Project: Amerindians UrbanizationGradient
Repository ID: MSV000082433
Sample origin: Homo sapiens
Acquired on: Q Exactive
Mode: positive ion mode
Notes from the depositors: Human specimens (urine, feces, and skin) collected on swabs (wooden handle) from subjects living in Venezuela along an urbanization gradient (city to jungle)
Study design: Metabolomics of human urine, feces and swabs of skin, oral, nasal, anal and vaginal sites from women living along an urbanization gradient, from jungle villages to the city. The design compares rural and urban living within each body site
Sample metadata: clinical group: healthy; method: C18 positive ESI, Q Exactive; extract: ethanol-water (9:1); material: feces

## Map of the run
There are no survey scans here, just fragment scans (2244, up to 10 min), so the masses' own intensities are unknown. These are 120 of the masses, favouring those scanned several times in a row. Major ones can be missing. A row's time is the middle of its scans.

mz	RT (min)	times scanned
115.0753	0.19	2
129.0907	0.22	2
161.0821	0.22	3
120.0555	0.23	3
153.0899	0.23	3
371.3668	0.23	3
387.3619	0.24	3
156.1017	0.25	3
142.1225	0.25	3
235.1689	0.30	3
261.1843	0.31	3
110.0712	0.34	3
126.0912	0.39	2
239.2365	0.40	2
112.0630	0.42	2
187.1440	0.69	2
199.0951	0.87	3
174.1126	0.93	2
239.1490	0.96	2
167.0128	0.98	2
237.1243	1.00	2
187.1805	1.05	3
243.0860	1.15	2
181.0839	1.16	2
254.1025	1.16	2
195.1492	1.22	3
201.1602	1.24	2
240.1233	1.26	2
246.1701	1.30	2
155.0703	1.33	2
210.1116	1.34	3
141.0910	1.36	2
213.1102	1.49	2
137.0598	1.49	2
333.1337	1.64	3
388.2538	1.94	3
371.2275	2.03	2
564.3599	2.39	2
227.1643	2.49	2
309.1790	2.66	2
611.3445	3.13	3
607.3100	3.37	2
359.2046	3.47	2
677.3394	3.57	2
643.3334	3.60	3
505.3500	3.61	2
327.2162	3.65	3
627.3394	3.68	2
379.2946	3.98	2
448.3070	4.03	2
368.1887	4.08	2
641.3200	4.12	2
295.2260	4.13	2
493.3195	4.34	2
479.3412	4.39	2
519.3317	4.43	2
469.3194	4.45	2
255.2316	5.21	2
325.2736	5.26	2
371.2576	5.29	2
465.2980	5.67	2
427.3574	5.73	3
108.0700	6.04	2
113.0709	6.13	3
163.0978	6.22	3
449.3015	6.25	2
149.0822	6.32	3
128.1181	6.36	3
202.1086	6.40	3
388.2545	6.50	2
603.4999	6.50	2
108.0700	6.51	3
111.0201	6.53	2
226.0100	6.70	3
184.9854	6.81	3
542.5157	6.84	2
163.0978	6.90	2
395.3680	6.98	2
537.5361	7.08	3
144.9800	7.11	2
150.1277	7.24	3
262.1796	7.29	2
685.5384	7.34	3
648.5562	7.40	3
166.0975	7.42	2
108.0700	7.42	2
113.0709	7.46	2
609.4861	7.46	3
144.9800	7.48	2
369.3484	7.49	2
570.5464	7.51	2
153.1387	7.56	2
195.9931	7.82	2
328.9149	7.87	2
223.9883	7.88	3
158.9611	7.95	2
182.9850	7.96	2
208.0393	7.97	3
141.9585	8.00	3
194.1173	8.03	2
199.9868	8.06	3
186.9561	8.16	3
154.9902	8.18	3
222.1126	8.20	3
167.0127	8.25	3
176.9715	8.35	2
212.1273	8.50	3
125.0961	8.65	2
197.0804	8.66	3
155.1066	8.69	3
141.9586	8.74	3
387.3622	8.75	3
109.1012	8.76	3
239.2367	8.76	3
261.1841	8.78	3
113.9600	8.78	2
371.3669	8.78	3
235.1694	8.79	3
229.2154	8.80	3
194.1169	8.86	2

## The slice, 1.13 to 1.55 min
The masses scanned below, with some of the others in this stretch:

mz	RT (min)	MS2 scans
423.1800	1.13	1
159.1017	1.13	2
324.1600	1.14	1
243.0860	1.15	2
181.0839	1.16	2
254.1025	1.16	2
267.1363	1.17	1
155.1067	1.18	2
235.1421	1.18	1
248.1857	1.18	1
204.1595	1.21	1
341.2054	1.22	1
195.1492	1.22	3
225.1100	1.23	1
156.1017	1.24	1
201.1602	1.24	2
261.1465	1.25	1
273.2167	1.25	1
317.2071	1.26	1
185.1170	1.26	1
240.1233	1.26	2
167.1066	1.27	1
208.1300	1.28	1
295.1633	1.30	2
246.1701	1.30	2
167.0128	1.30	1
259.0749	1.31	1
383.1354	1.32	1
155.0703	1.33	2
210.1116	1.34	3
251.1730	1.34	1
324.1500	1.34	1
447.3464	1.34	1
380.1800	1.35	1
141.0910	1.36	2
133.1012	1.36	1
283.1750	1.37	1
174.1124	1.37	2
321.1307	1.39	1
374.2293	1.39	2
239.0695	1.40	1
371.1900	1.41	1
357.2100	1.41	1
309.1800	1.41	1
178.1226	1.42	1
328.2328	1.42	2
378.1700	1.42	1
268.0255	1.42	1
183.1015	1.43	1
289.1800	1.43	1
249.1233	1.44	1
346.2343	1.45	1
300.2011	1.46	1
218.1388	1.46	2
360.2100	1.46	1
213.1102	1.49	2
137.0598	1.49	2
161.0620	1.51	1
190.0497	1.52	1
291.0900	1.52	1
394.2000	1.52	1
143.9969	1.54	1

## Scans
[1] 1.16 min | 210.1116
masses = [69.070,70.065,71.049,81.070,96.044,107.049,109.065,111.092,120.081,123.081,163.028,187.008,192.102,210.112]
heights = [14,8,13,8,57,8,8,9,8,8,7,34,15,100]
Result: C11H16NO3+; most likely C11H15NO3 as [M+H]+. No structure assigned. Confidence 0.76.
Structure candidates for C11H15NO3 [M+H]+, most likely first: CN1C(=O)C2(C)C3CCC(O3)C2(C)C1=O: 0.39; CC12C(=O)C(N)C(=O)C1(C)C1CCC2O1: 0.03; something else: 0.58
Annotated peaks: 69.070 = C5H9+; 70.065 = C4H8N+; 71.049 = C4H7O+; 81.070 = C6H9+; 96.044 = C5H6NO+; 107.049 = C7H7O+; 109.065 = C7H9O+; 120.081 = C8H10N+ (C3H6O3 lost); 123.081 = C8H11O+ (C3H5NO2 lost); 192.102 = C11H14NO2+ (H2O lost); 210.112 = precursor

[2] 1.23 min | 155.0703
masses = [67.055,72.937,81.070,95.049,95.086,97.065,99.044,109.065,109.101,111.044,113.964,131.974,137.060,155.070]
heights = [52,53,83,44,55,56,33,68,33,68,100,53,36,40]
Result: The ion is C8H11O3+. Confidence 1.00.
Annotated peaks: 67.055 = C5H7+ (C3H4O3 lost); 81.070 = C6H9+ (C2H2O3 lost); 95.049 = C6H7O+ (C2H4O2 lost); 97.065 = C6H9O+ (C2H2O2 lost); 99.044 = C5H7O2+ (C3H4O lost); 109.065 = C7H9O+ (CH2O2 lost); 111.044 = C6H7O2+ (C2H4O lost); 137.060 = C8H9O2+ (H2O lost); 155.070 = precursor

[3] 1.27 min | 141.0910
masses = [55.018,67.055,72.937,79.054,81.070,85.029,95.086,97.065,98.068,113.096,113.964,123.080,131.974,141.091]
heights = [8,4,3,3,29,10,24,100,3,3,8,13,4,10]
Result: The ion is C8H13O2+. Confidence 1.00.
Annotated peaks: 55.018 = C3H3O+ (C5H10O lost); 67.055 = C5H7+ (C3H6O2 lost); 81.070 = C6H9+ (C2H4O2 lost); 85.029 = C4H5O2+ (C4H8 lost); 95.086 = C7H11+ (CH2O2 lost); 97.065 = C6H9O+ (C2H4O lost); 123.080 = C8H11O+ (H2O lost); 141.091 = precursor

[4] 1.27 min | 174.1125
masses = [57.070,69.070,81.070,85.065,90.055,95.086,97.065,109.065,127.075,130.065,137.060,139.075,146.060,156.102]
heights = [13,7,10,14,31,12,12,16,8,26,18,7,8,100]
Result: C8H16NO3+; most likely C8H15NO3 as [M+H]+. No structure assigned. Confidence 0.97. Likely class: Carboxylic acids and derivatives.
Annotated peaks: 57.070 = C4H9+; 69.070 = C5H9+; 81.070 = C6H9+ (C2H7NO3 lost); 85.065 = C5H9O+ (C3H7NO2 lost); 90.055 = C3H8NO2+ (C5H8O lost); 95.086 = C7H11+ (CH5NO3 lost); 97.065 = C6H9O+ (C2H7NO2 lost); 109.065 = C7H9O+; 127.075 = C7H11O2+ (CH5NO lost); 139.075 = C8H11O2+ (H2O + NH3 lost); 156.102 = C8H14NO2+ (H2O lost)

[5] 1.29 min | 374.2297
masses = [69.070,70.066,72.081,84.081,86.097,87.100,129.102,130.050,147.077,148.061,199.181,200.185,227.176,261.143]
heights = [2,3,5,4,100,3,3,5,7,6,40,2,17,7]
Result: [M+H]+ of C17H31N3O6; a weak lead is Ile-Ile-Glu, CCC(C)C(N)C(=O)NC(C(=O)NC(CCC(=O)O)C(=O)O)C(C)CC or something close to it. Confidence 0.51.
Structure candidates for C17H31N3O6 [M+H]+, most likely first: Ile-Ile-Glu, CCC(C)C(N)C(=O)NC(C(=O)NC(CCC(=O)O)C(=O)O)C(C)CC: 0.17; Leu-Leu-Glu, CC(C)CC(N)C(=O)NC(CC(C)C)C(=O)NC(CCC(=O)O)C(=O)O: 0.10; Ile-Leu-Glu, CCC(C)C(N)C(=O)NC(CC(C)C)C(=O)NC(CCC(=O)O)C(=O)O: 0.07; Leu-Ile-Glu, CCC(C)C(NC(=O)C(N)CC(C)C)C(=O)NC(CCC(=O)O)C(=O)O: 0.05; something else: 0.61
Annotated peaks: 72.081 = C4H10N+; 86.097 = C5H12N+; 130.050 = C5H8NO3+; 147.077 = C5H11N2O3+; 148.061 = C5H10NO4+; 199.181 = C11H23N2O+; 227.176 = C12H23N2O2+; 261.143 = C11H21N2O5+

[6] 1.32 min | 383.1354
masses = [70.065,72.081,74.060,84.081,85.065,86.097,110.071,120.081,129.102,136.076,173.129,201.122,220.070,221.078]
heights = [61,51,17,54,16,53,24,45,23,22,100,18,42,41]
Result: By mass alone: 120.081 C8H10N+, 86.097 C5H12N+, 85.065 C5H9O+, 84.081 C5H10N+, 74.060 C3H8NO+, 72.081 C4H10N+, 70.065 C4H8N+. Commonly read as 120.081 (phenylalanine immonium), 86.097 (leucine or isoleucine immonium), 84.081 (lysine or pipecolate immonium), though other structures fit. Tentative formulas, best first: C19H19N4O5+ 0.12.

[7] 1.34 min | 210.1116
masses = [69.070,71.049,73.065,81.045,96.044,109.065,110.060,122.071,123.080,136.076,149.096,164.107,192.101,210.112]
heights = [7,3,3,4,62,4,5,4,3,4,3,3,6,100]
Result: The ion is C11H16NO3+. Confidence 0.94.
Structure candidates for C11H15NO3 [M+H]+, most likely first: CCC(C)C(C(=O)O)n1ccccc1=O (in silico): 0.15; 2-(2-formylpyrrol-1-yl)-3-methylpentanoic acid, CCC(C)C(C(=O)O)n1cccc1C=O: 0.05; something else: 0.80
Annotated peaks: 69.070 = C5H9+; 71.049 = C4H7O+; 73.065 = C4H9O+; 96.044 = C5H6NO+; 109.065 = C7H9O+; 110.060 = C6H8NO+; 123.080 = C8H11O+ (C3H5NO2 lost); 136.076 = C8H10NO+ (C3H6O2 lost); 149.096 = C10H13O+ (CH3NO2 lost); 164.107 = C10H14NO+ (CH2O2 lost); 192.101 = C11H14NO2+ (H2O lost); 210.112 = precursor

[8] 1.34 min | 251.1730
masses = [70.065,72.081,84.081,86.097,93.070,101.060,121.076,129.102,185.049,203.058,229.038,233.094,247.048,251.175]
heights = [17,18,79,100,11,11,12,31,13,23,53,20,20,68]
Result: Best ion formula, uncertain: C12H24N2NaO2+. This ion alone may not settle the call. Confidence 0.62.
Annotated peaks: 70.065 = C4H8N+; 72.081 = C4H10N+; 84.081 = C5H10N+; 86.097 = C5H12N+; 93.070 = C7H9+; 101.060 = C5H9O2+; 121.076 = C7H9N2+; 129.102 = C6H13N2O+; 251.175 = precursor

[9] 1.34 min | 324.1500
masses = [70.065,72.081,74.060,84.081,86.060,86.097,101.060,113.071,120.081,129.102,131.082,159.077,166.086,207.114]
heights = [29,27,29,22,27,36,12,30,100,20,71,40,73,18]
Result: By mass alone: 120.081 C8H10N+, 113.071 C5H9N2O+, 86.097 C5H12N+, 86.060 C4H8NO+, 84.081 C5H10N+, 74.060 C3H8NO+, 72.081 C4H10N+, 70.065 C4H8N+. Commonly read as 120.081 (phenylalanine immonium), 86.097 (leucine or isoleucine immonium), 84.081 (lysine or pipecolate immonium), though other structures fit. Tentative formulas, best first: C10H22N5O7+ 0.08.

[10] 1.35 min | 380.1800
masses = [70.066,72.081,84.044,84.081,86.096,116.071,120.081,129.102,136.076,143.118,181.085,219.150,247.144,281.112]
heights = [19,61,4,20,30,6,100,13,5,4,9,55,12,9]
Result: [M+H]+ of C18H25N3O6; a weak lead is Val-Phe-Asp, CC(C)C(N)C(=O)NC(Cc1ccccc1)C(=O)NC(CC(=O)O)C(=O)O or something close to it. Confidence 0.63.
Annotated peaks: 70.066 = C4H8N+; 72.081 = C4H10N+; 84.044 = C4H6NO+; 84.081 = C5H10N+; 86.096 = C5H12N+; 116.071 = C5H10NO2+; 120.081 = C8H10N+; 129.102 = C6H13N2O+; 136.076 = C8H10NO+; 143.118 = C7H15N2O+; 219.150 = C13H19N2O+; 247.144 = C14H19N2O2+; 281.112 = C13H17N2O5+ (C5H9NO lost)

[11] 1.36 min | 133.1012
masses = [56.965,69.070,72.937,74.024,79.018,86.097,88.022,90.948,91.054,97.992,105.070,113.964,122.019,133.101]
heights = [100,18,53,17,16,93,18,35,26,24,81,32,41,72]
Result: Losses from the precursor: C2H4 to 105.070, C3H6 to 91.054. By mass alone: 105.070 C8H9+, 91.054 C7H7+, 69.070 C5H9+. Commonly read as 91.054 (benzyl or tropylium), though other structures fit.

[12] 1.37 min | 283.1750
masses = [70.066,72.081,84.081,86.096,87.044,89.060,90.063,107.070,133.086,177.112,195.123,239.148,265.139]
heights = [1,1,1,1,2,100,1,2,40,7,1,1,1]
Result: [M+H]+, C12H26O7, OCCOCCOCCOCCOCCOCCO, Hexaethylene glycol [level 2].
Annotated peaks: 87.044 = C4H7O2+; 89.060 = C4H9O2+ (*CCOCCO); 133.086 = C6H13O3+ (*CCOCCOCCO); 177.112 = C8H17O4+ (*CCOCCOCCOCCO); 195.123 = C8H19O5+ (*OCCOCCOCCOCCO); 239.148 = C10H23O6+ (C2H4O lost)

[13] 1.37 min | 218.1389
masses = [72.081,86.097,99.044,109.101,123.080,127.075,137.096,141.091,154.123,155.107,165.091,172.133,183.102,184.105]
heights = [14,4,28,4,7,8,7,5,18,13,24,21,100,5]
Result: The ion is C10H20NO4+. Confidence 1.00.
Annotated peaks: 99.044 = C5H7O2+; 109.101 = C8H13+; 123.080 = C8H11O+; 127.075 = C7H11O2+ (C3H9NO2 lost); 137.096 = C9H13O+; 141.091 = C8H13O2+ (C2H7NO2 lost); 154.123 = C9H16NO+ (CH2O2 + H2O lost); 155.107 = C9H15O2+ (CH5NO2 lost); 165.091 = C10H13O2+ (2 H2O + NH3 lost); 172.133 = C9H18NO2+ (CH2O2 lost); 183.102 = C10H15O3+ (H2O + NH3 lost)

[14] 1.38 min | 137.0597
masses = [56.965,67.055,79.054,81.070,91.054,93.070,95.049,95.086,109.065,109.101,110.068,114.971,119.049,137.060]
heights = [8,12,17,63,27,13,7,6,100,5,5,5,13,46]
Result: The ion is C8H9O2+. Possibly formed in the source. Confidence 1.00.
Annotated peaks: 67.055 = C5H7+ (C3H2O2 lost); 79.054 = C6H7+ (C2H2O2 lost); 81.070 = C6H9+ (C2O2 lost); 91.054 = C7H7+ (CH2O2 lost); 93.070 = C7H9+ (CO2 lost); 95.049 = C6H7O+ (C2H2O lost); 109.065 = C7H9O+ (CO lost); 119.049 = C8H7O+ (H2O lost); 137.060 = precursor

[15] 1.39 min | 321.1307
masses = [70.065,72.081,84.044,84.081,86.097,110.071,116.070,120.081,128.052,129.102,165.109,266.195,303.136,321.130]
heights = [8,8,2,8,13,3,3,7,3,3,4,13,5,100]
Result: Appears at about the same time as scan 12, and together they fit one molecule, C12H26O7, as [M+H]+ there and [M+K]+ here. Going by this scan only: By mass alone: 120.081 C8H10N+, 116.070 C5H10NO2+, 110.071 C5H8N3+, 86.097 C5H12N+, 84.081 C5H10N+, 84.044 C4H6NO+, 72.081 C4H10N+, 70.065 C4H8N+. Commonly read as 120.081 (phenylalanine immonium), 110.071 (histidine immonium), 86.097 (leucine or isoleucine immonium), though other structures fit.

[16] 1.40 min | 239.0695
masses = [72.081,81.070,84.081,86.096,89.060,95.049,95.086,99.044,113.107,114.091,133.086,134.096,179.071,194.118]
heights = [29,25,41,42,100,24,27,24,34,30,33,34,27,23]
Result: By mass alone: 134.096 C9H12N+, 113.107 C6H13N2+, 95.086 C7H11+, 89.060 C4H9O2+, 86.096 C5H12N+, 84.081 C5H10N+, 81.070 C6H9+, 72.081 C4H10N+. Commonly read as 89.060 (polyethylene glycol unit), 86.096 (leucine or isoleucine immonium), 84.081 (lysine or pipecolate immonium), though other structures fit.

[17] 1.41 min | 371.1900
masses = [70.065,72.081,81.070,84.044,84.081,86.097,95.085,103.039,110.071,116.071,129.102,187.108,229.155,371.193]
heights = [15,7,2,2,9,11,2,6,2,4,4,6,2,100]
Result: By mass alone: 116.071 C5H10NO2+, 103.039 C4H7O3+, 95.085 C7H11+, 86.097 C5H12N+, 84.081 C5H10N+, 84.044 C4H6NO+, 81.070 C6H9+, 72.081 C4H10N+, 70.065 C4H8N+. Commonly read as 86.097 (leucine or isoleucine immonium), 84.081 (lysine or pipecolate immonium), 70.065 (proline immonium), though other structures fit.

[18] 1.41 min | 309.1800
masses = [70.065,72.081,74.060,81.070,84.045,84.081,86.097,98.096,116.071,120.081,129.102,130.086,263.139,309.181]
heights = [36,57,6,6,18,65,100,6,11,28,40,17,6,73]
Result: C16H25N2O4+; most likely C16H24N2O4 as [M+H]+. No structure assigned. Confidence 0.72.
Annotated peaks: 70.065 = C4H8N+; 72.081 = C4H10N+; 74.060 = C3H8NO+; 81.070 = C6H9+; 84.045 = C4H6NO+; 84.081 = C5H10N+; 86.097 = C5H12N+; 98.096 = C6H12N+; 116.071 = C5H10NO2+; 120.081 = C8H10N+; 129.102 = C6H13N2O+; 130.086 = C6H12NO2+; 263.139 = C14H19N2O3+ (C2H6O lost); 309.181 = precursor

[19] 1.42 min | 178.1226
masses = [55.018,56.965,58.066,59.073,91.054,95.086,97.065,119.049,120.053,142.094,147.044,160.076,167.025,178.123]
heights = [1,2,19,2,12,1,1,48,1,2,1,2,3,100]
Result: The ion is C11H16NO+. Confidence 1.00.
Structure candidates for C11H16NO [M]+, most likely first: (2-formylphenyl)methyl-trimethylazanium, C[N+](C)(C)Cc1ccccc1C=O: 0.16; trimethyl(phenacyl)azanium, C[N+](C)(C)CC(=O)c1ccccc1: 0.09; (3-formylphenyl)methyl-trimethylazanium, C[N+](C)(C)Cc1cccc(C=O)c1: 0.06; something else: 0.69
Annotated peaks: 58.066 = C3H8N+; 91.054 = C7H7+ (C4H9NO lost); 119.049 = C8H7O+ (C3H9N lost); 178.123 = precursor

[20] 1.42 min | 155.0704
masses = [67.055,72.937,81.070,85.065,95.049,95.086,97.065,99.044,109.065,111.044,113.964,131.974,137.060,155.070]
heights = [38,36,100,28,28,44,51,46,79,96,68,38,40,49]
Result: The ion is C8H11O3+. Confidence 1.00.
Annotated peaks: 67.055 = C5H7+ (C3H4O3 lost); 81.070 = C6H9+ (C2H2O3 lost); 85.065 = C5H9O+ (C3H2O2 lost); 95.049 = C6H7O+ (C2H4O2 lost); 97.065 = C6H9O+ (C2H2O2 lost); 99.044 = C5H7O2+ (C3H4O lost); 109.065 = C7H9O+ (CH2O2 lost); 111.044 = C6H7O2+ (C2H4O lost); 137.060 = C8H9O2+ (H2O lost); 155.070 = precursor

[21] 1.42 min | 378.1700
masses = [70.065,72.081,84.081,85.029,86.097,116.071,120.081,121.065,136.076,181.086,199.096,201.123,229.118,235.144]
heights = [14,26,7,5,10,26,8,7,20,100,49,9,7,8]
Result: By mass alone: 120.081 C8H10N+, 116.071 C5H10NO2+, 86.097 C5H12N+, 84.081 C5H10N+, 72.081 C4H10N+, 70.065 C4H8N+.

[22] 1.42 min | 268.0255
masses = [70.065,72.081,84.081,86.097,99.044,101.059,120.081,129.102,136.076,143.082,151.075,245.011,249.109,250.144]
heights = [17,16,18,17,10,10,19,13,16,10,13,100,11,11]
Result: Unknown.

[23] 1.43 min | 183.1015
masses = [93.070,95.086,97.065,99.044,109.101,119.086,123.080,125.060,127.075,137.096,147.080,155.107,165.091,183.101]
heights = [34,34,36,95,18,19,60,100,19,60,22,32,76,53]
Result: The ion is C10H15O3+. Confidence 1.00.
Annotated peaks: 93.070 = C7H9+ (C3H6O3 lost); 95.086 = C7H11+ (C3H4O3 lost); 97.065 = C6H9O+ (C4H6O2 lost); 99.044 = C5H7O2+ (C5H8O lost); 109.101 = C8H13+ (C2H2O3 lost); 119.086 = C9H11+ (CH2O2 + H2O lost); 123.080 = C8H11O+ (C2H4O2 lost); 125.060 = C7H9O2+ (C3H6O lost); 127.075 = C7H11O2+ (C3H4O lost); 137.096 = C9H13O+ (CH2O2 lost); 147.080 = C10H11O+ (2 H2O lost); 155.107 = C9H15O2+ (CO lost); 165.091 = C10H13O2+ (H2O lost); 183.101 = precursor

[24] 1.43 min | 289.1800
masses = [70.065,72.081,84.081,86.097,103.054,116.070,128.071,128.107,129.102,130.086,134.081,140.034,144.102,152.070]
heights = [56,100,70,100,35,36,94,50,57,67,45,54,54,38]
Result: By mass alone: 103.054 C8H7+, 86.097 C5H12N+, 84.081 C5H10N+, 72.081 C4H10N+, 70.065 C4H8N+. Commonly read as 86.097 (leucine or isoleucine immonium), 84.081 (lysine or pipecolate immonium), 70.065 (proline immonium), though other structures fit.

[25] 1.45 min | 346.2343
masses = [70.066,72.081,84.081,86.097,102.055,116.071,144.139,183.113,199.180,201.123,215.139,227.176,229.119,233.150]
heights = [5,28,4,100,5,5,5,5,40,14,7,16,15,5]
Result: [M+H]+ of C16H31N3O5; a weak lead is Leu-Leu-Thr, CC(C)CC(N)C(=O)NC(CC(C)C)C(=O)NC(C(=O)O)C(C)O or something close to it. Confidence 0.50. Likely class: Polypeptides.
Annotated peaks: 70.066 = C4H8N+; 72.081 = C4H10N+; 86.097 = C5H12N+; 102.055 = C4H8NO2+; 116.071 = C5H10NO2+; 144.139 = C8H18NO+; 183.113 = C9H15N2O2+; 199.180 = C11H23N2O+; 201.123 = C9H17N2O3+; 215.139 = C10H19N2O3+; 227.176 = C12H23N2O2+; 229.119 = C10H17N2O4+; 233.150 = C10H21N2O4+

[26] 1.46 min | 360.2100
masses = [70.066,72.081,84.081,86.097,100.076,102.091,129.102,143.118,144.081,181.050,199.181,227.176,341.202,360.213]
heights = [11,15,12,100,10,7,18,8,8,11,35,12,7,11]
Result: C16H30N3O6+; most likely C16H29N3O6 as [M+H]+. No structure assigned. Confidence 0.94.
Structure candidates for C16H29N3O6 [M+H]+, most likely first: Ile-Ile-Asp, CCC(C)C(N)C(=O)NC(C(=O)NC(CC(=O)O)C(=O)O)C(C)CC: 0.11; Ile-Leu-Asp, CCC(C)C(N)C(=O)NC(CC(C)C)C(=O)NC(CC(=O)O)C(=O)O: 0.09; Leu-Ile-Asp, CCC(C)C(NC(=O)C(N)CC(C)C)C(=O)NC(CC(=O)O)C(=O)O: 0.08; Leu-Leu-Asp, CC(C)CC(N)C(=O)NC(CC(C)C)C(=O)NC(CC(=O)O)C(=O)O: 0.06; something else: 0.66
Annotated peaks: 70.066 = C4H8N+; 72.081 = C4H10N+; 84.081 = C5H10N+; 86.097 = C5H12N+; 100.076 = C5H10NO+; 102.091 = C5H12NO+; 129.102 = C6H13N2O+; 143.118 = C7H15N2O+; 144.081 = C10H10N+; 181.050 = C9H9O4+; 199.181 = C11H23N2O+; 227.176 = C12H23N2O2+; 360.213 = precursor

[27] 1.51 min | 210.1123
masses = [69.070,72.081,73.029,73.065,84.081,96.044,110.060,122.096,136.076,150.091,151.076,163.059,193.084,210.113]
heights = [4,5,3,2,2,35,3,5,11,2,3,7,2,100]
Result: The ion is C11H16NO3+. Confidence 1.00.
Annotated peaks: 69.070 = C5H9+; 72.081 = C4H10N+; 73.029 = C3H5O2+; 73.065 = C4H9O+; 84.081 = C5H10N+; 96.044 = C5H6NO+; 110.060 = C6H8NO+; 122.096 = C8H12N+ (C3H4O3 lost); 136.076 = C8H10NO+ (C3H6O2 lost); 150.091 = C9H12NO+ (C2H4O2 lost); 151.076 = C9H11O2+ (C2H5NO lost); 210.113 = precursor

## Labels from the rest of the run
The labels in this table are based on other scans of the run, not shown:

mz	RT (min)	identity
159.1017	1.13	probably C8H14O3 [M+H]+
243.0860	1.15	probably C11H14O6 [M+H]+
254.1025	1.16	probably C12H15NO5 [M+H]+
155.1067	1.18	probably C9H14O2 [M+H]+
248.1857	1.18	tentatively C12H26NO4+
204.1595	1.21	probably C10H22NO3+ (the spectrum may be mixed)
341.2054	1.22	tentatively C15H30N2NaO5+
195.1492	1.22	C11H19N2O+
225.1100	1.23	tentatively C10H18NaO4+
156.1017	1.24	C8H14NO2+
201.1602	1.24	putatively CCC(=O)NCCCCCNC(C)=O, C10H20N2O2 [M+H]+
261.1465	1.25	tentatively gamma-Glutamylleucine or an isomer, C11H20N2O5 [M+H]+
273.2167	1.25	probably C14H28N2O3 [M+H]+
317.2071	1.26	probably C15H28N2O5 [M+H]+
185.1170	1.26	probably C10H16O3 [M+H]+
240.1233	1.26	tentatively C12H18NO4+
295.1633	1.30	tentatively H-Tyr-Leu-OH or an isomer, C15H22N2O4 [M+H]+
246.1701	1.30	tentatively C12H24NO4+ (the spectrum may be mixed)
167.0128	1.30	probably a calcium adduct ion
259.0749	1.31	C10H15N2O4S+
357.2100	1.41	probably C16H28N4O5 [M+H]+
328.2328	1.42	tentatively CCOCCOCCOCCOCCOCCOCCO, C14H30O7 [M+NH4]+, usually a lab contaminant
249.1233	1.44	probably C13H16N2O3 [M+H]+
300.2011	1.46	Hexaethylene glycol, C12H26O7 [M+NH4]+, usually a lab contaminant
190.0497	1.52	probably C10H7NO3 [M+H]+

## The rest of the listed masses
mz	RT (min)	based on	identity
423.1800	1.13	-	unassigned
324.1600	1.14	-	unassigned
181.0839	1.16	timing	probably [M+Na]+ of the molecule that gives 159.1017 (C8H14O3)
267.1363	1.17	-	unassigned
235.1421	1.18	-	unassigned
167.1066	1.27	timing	probably [M+H-H2O]+ of the molecule that gives 185.1170 (C10H16O3)
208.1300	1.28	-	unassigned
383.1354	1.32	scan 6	unassigned
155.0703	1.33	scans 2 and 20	C8H11O3+
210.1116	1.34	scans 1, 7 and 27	probably C11H15NO3 [M+H]+
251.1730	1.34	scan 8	tentatively C12H24N2NaO2+
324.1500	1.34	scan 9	unassigned
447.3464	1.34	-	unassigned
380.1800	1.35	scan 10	tentatively Val-Phe-Asp or an isomer, C18H25N3O6 [M+H]+
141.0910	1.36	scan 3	C8H13O2+
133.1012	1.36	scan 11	unassigned
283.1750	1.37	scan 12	putatively Hexaethylene glycol, C12H26O7 [M+H]+, usually a lab contaminant
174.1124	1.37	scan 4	probably C8H15NO3 [M+H]+
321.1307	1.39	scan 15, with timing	probably [M+K]+ of the molecule that gives 283.1750 (putatively Hexaethylene glycol), usually a lab contaminant
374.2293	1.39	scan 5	tentatively Ile-Ile-Glu or an isomer, C17H31N3O6 [M+H]+
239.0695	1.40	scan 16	unassigned
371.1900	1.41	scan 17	unassigned
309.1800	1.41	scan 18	probably C16H24N2O4 [M+H]+
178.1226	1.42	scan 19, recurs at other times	C11H16NO+ (perhaps background, or a peak's tail)
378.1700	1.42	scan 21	unassigned
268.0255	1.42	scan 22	unassigned
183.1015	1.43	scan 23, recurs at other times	C10H15O3+ (perhaps background, or a peak's tail)
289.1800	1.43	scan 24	unassigned
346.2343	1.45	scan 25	tentatively Leu-Leu-Thr or an isomer, C16H31N3O5 [M+H]+
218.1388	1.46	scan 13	C10H20NO4+
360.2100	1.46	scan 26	probably C16H29N3O6 [M+H]+
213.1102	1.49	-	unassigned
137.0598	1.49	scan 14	C8H9O2+
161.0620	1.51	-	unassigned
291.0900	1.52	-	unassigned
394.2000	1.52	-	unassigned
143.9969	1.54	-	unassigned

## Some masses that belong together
- At 1.13 min, 2 masses probably come from one molecule, C8H14O3: 159.1017 [M+H]+ and 181.0839 [M+Na]+.
- At 1.26 min, 2 masses probably come from one molecule, C10H16O3: 185.1170 [M+H]+ and 167.1066 [M+H-H2O]+.
- At 1.37 min, 2 masses probably come from one molecule, putatively Hexaethylene glycol (C12H26O7), usually a lab contaminant: 283.1750 [M+H]+ and 321.1307 [M+K]+.